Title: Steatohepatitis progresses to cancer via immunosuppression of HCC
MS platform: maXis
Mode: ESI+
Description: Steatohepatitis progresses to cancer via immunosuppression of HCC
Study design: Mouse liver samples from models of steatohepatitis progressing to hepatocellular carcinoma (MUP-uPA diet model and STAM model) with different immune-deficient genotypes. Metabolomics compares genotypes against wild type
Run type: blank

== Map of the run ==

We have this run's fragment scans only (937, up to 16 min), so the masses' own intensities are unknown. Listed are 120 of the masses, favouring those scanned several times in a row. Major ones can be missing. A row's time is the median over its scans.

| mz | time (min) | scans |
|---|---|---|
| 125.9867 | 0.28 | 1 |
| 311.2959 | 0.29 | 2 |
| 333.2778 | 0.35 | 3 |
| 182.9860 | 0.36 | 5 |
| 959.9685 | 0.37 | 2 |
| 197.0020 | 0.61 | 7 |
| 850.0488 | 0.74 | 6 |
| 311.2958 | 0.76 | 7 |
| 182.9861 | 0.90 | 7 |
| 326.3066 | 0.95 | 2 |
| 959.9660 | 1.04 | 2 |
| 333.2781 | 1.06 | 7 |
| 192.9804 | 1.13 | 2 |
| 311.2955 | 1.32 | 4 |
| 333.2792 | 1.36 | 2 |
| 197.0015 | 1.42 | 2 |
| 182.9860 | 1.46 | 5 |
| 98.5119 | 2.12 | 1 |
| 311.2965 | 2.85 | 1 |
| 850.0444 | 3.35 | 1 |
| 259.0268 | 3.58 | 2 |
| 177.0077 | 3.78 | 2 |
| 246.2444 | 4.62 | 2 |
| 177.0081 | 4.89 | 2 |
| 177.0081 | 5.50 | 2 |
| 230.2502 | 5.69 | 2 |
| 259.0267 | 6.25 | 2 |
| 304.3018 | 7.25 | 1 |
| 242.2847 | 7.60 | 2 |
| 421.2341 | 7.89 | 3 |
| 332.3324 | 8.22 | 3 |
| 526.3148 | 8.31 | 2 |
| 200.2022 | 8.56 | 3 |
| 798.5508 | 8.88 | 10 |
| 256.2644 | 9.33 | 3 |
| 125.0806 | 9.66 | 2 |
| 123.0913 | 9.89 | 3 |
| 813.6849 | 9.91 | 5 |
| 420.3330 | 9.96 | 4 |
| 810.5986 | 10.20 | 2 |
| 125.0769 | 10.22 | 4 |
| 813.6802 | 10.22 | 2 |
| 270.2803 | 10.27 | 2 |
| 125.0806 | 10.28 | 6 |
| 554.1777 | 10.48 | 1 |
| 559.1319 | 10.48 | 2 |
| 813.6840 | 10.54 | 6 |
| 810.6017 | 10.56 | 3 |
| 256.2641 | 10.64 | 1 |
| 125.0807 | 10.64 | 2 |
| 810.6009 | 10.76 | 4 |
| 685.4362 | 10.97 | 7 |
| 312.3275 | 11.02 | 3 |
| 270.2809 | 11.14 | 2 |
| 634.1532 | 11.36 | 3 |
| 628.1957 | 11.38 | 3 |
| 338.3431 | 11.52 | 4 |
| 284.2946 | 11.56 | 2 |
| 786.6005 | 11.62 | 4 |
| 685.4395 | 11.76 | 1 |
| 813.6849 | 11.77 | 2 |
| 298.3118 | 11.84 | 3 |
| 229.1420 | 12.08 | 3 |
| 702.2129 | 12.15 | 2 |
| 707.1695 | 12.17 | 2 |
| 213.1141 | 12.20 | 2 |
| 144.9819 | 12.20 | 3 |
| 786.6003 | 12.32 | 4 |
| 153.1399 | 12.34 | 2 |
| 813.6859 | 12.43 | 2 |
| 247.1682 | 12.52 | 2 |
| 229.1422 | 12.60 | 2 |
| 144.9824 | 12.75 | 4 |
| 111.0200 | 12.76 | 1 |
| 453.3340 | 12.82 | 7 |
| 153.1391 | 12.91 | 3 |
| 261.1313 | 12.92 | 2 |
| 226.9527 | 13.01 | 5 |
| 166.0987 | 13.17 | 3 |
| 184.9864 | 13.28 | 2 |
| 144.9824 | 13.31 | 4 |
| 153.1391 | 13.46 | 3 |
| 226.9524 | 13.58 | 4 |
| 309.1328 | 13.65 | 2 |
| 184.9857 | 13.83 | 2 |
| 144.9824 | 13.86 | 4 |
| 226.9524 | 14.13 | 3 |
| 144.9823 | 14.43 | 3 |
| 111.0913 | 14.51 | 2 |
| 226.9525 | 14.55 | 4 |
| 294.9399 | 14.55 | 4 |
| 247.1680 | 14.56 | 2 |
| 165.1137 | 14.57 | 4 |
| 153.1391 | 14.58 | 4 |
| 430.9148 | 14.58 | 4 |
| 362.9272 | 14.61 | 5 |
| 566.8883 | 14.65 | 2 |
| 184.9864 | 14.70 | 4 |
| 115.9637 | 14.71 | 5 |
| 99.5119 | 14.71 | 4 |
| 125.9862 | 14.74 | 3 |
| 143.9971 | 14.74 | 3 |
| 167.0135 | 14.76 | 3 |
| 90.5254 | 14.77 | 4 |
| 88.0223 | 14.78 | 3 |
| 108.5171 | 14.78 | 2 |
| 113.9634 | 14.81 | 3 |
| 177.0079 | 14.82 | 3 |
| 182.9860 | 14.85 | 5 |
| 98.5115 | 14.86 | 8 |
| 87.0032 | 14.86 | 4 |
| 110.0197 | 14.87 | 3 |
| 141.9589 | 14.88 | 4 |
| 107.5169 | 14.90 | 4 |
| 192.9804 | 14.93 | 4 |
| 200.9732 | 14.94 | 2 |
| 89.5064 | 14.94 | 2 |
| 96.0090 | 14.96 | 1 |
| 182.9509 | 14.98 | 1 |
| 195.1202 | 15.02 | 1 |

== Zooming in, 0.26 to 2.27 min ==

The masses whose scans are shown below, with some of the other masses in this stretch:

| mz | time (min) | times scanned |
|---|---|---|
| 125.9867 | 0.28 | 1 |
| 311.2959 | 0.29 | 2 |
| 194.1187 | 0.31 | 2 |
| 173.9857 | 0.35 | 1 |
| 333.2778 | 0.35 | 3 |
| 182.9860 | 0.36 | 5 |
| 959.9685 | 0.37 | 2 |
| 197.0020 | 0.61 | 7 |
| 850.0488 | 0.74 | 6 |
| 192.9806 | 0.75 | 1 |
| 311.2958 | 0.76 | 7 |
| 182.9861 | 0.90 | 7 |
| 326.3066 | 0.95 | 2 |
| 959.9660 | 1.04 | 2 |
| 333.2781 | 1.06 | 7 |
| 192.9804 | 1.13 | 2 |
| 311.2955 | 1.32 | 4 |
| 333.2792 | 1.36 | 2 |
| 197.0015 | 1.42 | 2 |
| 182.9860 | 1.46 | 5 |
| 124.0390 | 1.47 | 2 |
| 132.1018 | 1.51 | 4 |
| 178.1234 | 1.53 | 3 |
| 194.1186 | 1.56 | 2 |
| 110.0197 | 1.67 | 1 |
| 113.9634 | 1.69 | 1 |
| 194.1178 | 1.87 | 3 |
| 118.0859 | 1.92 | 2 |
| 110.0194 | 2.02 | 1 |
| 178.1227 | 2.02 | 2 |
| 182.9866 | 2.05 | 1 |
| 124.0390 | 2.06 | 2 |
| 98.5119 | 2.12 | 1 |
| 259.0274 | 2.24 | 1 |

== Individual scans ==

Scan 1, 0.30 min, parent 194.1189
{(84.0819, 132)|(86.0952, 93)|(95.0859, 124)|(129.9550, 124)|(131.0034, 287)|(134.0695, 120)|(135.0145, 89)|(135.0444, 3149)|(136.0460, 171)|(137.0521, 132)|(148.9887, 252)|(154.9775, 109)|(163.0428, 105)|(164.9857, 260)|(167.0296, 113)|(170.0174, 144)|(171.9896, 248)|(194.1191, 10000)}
Ion formula C11H16NO2+; adduct and structure open. A better scan would help confirm this. Confidence 0.93.
Assigned peaks:
194.1191 precursor
135.0444 C8H7O2+ loss of C3H9N
84.0819 C5H10N+ loss of C6H6O2

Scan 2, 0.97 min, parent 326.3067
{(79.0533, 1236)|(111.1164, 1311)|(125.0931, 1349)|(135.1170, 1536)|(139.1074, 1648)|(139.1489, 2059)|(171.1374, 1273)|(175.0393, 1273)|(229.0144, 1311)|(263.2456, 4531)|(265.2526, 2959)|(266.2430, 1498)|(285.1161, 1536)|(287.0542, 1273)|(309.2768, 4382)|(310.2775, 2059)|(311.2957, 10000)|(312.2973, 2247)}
Tentative composition C20H40NO2+.

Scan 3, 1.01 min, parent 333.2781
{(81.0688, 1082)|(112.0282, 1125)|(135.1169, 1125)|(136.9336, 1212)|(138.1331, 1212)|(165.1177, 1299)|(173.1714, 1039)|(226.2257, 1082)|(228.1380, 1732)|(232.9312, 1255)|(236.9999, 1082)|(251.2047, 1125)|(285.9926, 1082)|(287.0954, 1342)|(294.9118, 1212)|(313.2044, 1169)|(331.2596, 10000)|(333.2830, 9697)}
Candidate ion formulas, none certain: C22H37O2+ 0.08.

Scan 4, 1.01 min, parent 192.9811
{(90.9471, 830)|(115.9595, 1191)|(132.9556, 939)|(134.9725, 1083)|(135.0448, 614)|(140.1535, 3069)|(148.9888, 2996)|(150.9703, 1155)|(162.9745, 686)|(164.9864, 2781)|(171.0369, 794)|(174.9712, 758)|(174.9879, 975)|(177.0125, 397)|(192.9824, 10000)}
Losses from the precursor: H2O to 174.9712, CO to 164.9864, C2H2O to 150.9703.

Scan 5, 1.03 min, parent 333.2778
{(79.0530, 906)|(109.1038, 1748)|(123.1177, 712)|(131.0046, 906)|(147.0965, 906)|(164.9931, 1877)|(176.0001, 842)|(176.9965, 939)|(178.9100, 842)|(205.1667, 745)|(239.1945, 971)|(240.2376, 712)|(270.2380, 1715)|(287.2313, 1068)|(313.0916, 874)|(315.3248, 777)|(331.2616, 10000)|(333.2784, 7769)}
Ion formula C20H38NaO2+; adduct and structure open. Another ion of the same compound would help confirm this.

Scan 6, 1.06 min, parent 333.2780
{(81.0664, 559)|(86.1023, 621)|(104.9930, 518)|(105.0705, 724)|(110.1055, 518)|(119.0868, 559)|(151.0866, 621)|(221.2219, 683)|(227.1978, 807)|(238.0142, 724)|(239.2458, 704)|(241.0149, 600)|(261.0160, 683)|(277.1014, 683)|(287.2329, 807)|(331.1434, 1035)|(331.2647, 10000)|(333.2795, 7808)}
Tentative composition C22H37O2+.

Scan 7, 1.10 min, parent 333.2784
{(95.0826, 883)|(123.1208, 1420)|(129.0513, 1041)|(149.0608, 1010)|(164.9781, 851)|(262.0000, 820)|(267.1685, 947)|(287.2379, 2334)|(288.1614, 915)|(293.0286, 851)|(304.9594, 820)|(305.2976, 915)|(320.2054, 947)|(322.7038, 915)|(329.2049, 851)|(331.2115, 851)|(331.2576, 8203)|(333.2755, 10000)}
Tentative composition C22H37O2+. A better scan would help confirm this.

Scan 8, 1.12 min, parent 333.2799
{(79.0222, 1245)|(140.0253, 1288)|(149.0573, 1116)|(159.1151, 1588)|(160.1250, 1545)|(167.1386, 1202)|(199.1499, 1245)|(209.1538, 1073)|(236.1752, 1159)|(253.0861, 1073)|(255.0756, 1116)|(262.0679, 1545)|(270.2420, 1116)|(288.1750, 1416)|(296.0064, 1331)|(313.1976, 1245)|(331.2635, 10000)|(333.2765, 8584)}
Tentative composition C20H38NaO2+. Another ion of the same compound would help confirm this.

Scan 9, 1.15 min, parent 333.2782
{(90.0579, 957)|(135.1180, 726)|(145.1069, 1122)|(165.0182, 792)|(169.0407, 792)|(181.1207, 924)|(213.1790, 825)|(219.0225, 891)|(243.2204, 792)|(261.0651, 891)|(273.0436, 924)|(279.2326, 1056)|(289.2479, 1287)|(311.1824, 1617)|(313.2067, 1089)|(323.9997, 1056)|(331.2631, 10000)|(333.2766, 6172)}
Ion formula C20H38NaO2+; adduct and structure open. Another ion of the same compound would help confirm this.

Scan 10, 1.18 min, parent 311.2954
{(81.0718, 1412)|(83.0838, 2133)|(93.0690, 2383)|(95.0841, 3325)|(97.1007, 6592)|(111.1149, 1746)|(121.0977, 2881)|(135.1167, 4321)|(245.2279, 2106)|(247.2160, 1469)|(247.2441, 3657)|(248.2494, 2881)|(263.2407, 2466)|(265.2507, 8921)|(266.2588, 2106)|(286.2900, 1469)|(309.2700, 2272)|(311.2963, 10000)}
Probably FA 18:1 ethyl ester, C20H38O2, as [M+H]+. Confidence 0.90.
Assigned peaks:
311.2963 precursor
265.2507 C18H33O+ loss of C2H6O
247.2441 C18H31+
245.2279 C18H29+
135.1167 C10H15+
97.1007 C7H13+
95.0841 C7H11+
93.0690 C7H9+
83.0838 C6H11+

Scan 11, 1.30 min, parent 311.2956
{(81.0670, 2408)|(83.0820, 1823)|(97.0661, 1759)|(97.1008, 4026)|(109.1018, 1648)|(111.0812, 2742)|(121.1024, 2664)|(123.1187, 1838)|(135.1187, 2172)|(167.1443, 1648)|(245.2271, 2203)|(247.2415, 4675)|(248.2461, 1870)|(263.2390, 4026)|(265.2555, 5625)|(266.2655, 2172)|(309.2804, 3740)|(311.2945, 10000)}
Ion formula C20H39O2+; adduct and structure open.

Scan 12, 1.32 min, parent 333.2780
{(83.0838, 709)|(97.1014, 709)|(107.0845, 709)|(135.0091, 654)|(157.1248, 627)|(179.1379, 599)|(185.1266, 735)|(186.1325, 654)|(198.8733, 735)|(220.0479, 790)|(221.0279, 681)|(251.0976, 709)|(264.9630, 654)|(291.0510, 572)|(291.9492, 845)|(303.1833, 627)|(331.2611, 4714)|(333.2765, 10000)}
Appears at about the same time as scan 10, and together they fit one molecule, C20H38O2, as [M+H]+ there and [M+Na]+ here. Without that clue: Tentative composition C22H37O2+. A better scan would help confirm this.

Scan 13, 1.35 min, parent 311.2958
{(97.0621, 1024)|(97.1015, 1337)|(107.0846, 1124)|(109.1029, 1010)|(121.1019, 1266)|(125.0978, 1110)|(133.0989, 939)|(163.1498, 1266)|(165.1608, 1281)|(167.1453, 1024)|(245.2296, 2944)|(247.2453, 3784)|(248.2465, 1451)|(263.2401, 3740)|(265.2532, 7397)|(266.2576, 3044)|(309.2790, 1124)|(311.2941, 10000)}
C20H39O2+; most likely C20H38O2 as [M+H]+. No structure assigned.

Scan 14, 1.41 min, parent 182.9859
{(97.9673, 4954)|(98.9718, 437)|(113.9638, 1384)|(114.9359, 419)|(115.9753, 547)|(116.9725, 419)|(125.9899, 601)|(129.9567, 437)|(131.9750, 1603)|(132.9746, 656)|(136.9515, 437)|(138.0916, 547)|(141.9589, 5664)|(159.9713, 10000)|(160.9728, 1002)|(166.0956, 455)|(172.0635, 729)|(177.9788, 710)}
Likely inorganic or metal-containing ion. Confidence 0.80.

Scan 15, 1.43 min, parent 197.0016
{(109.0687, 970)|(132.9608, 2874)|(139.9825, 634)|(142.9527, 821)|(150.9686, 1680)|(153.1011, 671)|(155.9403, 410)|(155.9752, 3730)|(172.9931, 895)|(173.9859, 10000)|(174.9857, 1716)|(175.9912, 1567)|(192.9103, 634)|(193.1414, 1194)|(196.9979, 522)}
Likely inorganic or metal-containing ion. Confidence 0.80.

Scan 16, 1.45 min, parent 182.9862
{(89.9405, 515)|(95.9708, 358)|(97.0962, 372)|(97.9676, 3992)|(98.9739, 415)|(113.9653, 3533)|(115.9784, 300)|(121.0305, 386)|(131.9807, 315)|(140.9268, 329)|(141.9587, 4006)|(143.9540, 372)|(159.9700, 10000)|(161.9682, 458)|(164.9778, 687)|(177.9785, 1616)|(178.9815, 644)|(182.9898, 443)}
Likely inorganic or metal-containing ion. Confidence 0.80.

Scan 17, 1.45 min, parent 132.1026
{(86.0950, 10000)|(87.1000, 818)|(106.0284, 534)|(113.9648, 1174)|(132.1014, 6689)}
Tentatively Leucine, CC(C)CC(N)C(=O)O or a related isomer (C6H13NO2, [M+H]+). Confidence 0.61.
Assigned peaks:
132.1014 precursor
86.0950 C5H12N+ loss of CH2O2

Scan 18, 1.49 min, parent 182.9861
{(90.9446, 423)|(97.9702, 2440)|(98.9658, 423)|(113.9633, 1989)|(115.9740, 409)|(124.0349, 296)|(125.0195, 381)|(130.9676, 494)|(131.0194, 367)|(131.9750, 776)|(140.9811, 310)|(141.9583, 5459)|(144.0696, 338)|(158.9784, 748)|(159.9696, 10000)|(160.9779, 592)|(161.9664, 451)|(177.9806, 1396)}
Likely inorganic or metal-containing ion. Confidence 0.80.

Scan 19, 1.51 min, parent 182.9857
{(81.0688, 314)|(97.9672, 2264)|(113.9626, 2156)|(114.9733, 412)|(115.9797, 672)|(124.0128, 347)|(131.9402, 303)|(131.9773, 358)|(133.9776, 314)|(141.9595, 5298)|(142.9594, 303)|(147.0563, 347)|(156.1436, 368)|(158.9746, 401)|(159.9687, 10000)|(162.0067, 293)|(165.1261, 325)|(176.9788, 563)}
Likely inorganic or metal-containing ion. Confidence 0.80.

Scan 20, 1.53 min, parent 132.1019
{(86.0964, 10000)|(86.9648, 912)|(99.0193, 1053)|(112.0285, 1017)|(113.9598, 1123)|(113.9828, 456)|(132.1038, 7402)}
Losses from the precursor: CH2O2 to 86.0964. Fragments with one fitting formula: 86.0964 C5H12N+. Candidate ion formulas, none certain: C6H14NO2+ 0.18.

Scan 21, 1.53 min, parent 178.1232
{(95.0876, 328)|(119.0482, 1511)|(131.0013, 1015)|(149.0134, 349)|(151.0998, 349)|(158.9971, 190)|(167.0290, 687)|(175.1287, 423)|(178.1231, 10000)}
Ion formula C11H16NO+; adduct and structure open. A better scan would help confirm this.

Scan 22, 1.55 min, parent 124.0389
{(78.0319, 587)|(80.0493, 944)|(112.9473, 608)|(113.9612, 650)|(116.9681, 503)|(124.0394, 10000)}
C6H6NO2+; most likely C6H5NO2 as [M+H]+. No structure assigned.

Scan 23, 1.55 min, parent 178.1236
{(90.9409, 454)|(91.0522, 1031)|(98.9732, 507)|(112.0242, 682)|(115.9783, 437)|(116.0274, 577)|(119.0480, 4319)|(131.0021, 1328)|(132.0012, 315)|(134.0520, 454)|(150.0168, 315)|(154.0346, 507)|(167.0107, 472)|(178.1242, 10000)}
Ion formula C11H16NO+; adduct and structure open. A better scan would help confirm this.

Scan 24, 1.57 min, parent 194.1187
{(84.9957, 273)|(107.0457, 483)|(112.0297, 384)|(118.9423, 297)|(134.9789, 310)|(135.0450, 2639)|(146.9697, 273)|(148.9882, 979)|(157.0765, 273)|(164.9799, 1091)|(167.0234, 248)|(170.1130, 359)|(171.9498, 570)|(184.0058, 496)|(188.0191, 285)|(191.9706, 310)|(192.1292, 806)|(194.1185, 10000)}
Tentative composition C11H16NO2+. A better scan would help confirm this.

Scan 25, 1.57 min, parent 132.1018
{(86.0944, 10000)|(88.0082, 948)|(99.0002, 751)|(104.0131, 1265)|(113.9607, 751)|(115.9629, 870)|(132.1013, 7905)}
Ion formula C6H14NO2+; adduct and structure open. A better scan would help confirm this.

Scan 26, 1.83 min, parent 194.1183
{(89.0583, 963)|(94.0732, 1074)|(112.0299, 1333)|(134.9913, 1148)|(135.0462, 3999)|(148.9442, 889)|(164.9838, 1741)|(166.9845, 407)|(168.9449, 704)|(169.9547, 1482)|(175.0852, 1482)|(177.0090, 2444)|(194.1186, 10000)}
Tentative composition C11H16NO2+. A better scan would help confirm this.

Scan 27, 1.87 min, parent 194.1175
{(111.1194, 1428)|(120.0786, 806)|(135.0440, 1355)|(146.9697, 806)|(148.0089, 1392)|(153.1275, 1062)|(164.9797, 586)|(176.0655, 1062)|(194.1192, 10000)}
Ion formula C11H16NO2+; adduct and structure open. A better scan would help confirm this.

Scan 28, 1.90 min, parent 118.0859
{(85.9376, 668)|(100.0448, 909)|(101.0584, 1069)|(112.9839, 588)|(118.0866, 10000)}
Ion formula C5H12NO2+; adduct and structure open.

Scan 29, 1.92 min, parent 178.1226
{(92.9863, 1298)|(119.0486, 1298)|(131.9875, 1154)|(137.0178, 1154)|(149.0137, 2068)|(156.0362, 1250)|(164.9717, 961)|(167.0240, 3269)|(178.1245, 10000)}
Tentative composition C11H16NO+. A better scan would help confirm this.

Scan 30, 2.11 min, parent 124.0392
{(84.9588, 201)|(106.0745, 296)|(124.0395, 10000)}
Tentative composition C6H6NO2+.

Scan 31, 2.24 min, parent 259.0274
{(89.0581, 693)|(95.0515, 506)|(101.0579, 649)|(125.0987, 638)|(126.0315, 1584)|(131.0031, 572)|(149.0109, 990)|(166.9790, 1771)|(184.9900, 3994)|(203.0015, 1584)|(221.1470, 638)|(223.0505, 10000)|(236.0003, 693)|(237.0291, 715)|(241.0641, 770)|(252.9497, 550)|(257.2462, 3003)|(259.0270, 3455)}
Losses from the precursor: HCl to 223.0505. Fragments with one fitting formula: 89.0581 C4H9O2+.

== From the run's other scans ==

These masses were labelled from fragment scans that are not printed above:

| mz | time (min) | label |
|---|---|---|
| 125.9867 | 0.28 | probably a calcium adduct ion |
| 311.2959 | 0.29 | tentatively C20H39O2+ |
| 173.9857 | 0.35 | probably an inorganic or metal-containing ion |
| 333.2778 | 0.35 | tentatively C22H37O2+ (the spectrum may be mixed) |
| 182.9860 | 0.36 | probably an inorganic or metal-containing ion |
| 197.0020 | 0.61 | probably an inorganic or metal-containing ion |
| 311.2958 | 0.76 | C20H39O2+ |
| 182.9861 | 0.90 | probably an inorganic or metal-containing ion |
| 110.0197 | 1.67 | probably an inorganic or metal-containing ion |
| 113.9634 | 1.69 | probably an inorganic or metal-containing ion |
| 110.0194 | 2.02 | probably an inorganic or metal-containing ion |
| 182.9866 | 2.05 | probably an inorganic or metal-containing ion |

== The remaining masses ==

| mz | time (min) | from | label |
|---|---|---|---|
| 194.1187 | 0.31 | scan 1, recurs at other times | probably C11H16NO2+ (perhaps background, or a peak's tail) |
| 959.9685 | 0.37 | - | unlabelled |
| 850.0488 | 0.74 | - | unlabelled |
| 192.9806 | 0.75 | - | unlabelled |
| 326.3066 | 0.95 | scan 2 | tentatively C20H40NO2+ |
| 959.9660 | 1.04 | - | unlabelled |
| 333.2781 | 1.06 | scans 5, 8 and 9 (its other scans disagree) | probably C20H38NaO2+ |
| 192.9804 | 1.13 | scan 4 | unlabelled |
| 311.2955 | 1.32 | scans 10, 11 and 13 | likely FA 18:1 ethyl ester, C20H38O2 [M+H]+ |
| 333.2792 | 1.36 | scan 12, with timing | tentatively C22H37O2+, though it may just be [M+Na]+ of the molecule that gives 311.2955 (likely FA 18:1 ethyl ester) |
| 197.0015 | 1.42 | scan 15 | probably an inorganic or metal-containing ion |
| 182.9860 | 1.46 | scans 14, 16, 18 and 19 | probably an inorganic or metal-containing ion |
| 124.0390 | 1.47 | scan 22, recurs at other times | probably C6H5NO2 [M+H]+ (perhaps background, or a peak's tail) |
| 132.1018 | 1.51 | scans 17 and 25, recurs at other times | tentatively Leucine or an isomer, C6H13NO2 [M+H]+ (perhaps background, or a peak's tail) |
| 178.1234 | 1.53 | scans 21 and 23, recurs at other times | probably C11H16NO+ (perhaps background, or a peak's tail) |
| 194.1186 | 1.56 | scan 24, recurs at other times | tentatively C11H16NO2+ (perhaps background, or a peak's tail) |
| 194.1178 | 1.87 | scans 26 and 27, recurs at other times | tentatively C11H16NO2+ (perhaps background, or a peak's tail) |
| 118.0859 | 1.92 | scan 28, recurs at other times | probably C5H12NO2+ (perhaps background, or a peak's tail) |
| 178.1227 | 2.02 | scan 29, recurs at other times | tentatively C11H16NO+ (perhaps background, or a peak's tail) |
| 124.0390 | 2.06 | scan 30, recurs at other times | tentatively C6H6NO2+ (perhaps background, or a peak's tail) |
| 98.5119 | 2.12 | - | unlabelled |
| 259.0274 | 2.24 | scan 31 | unlabelled |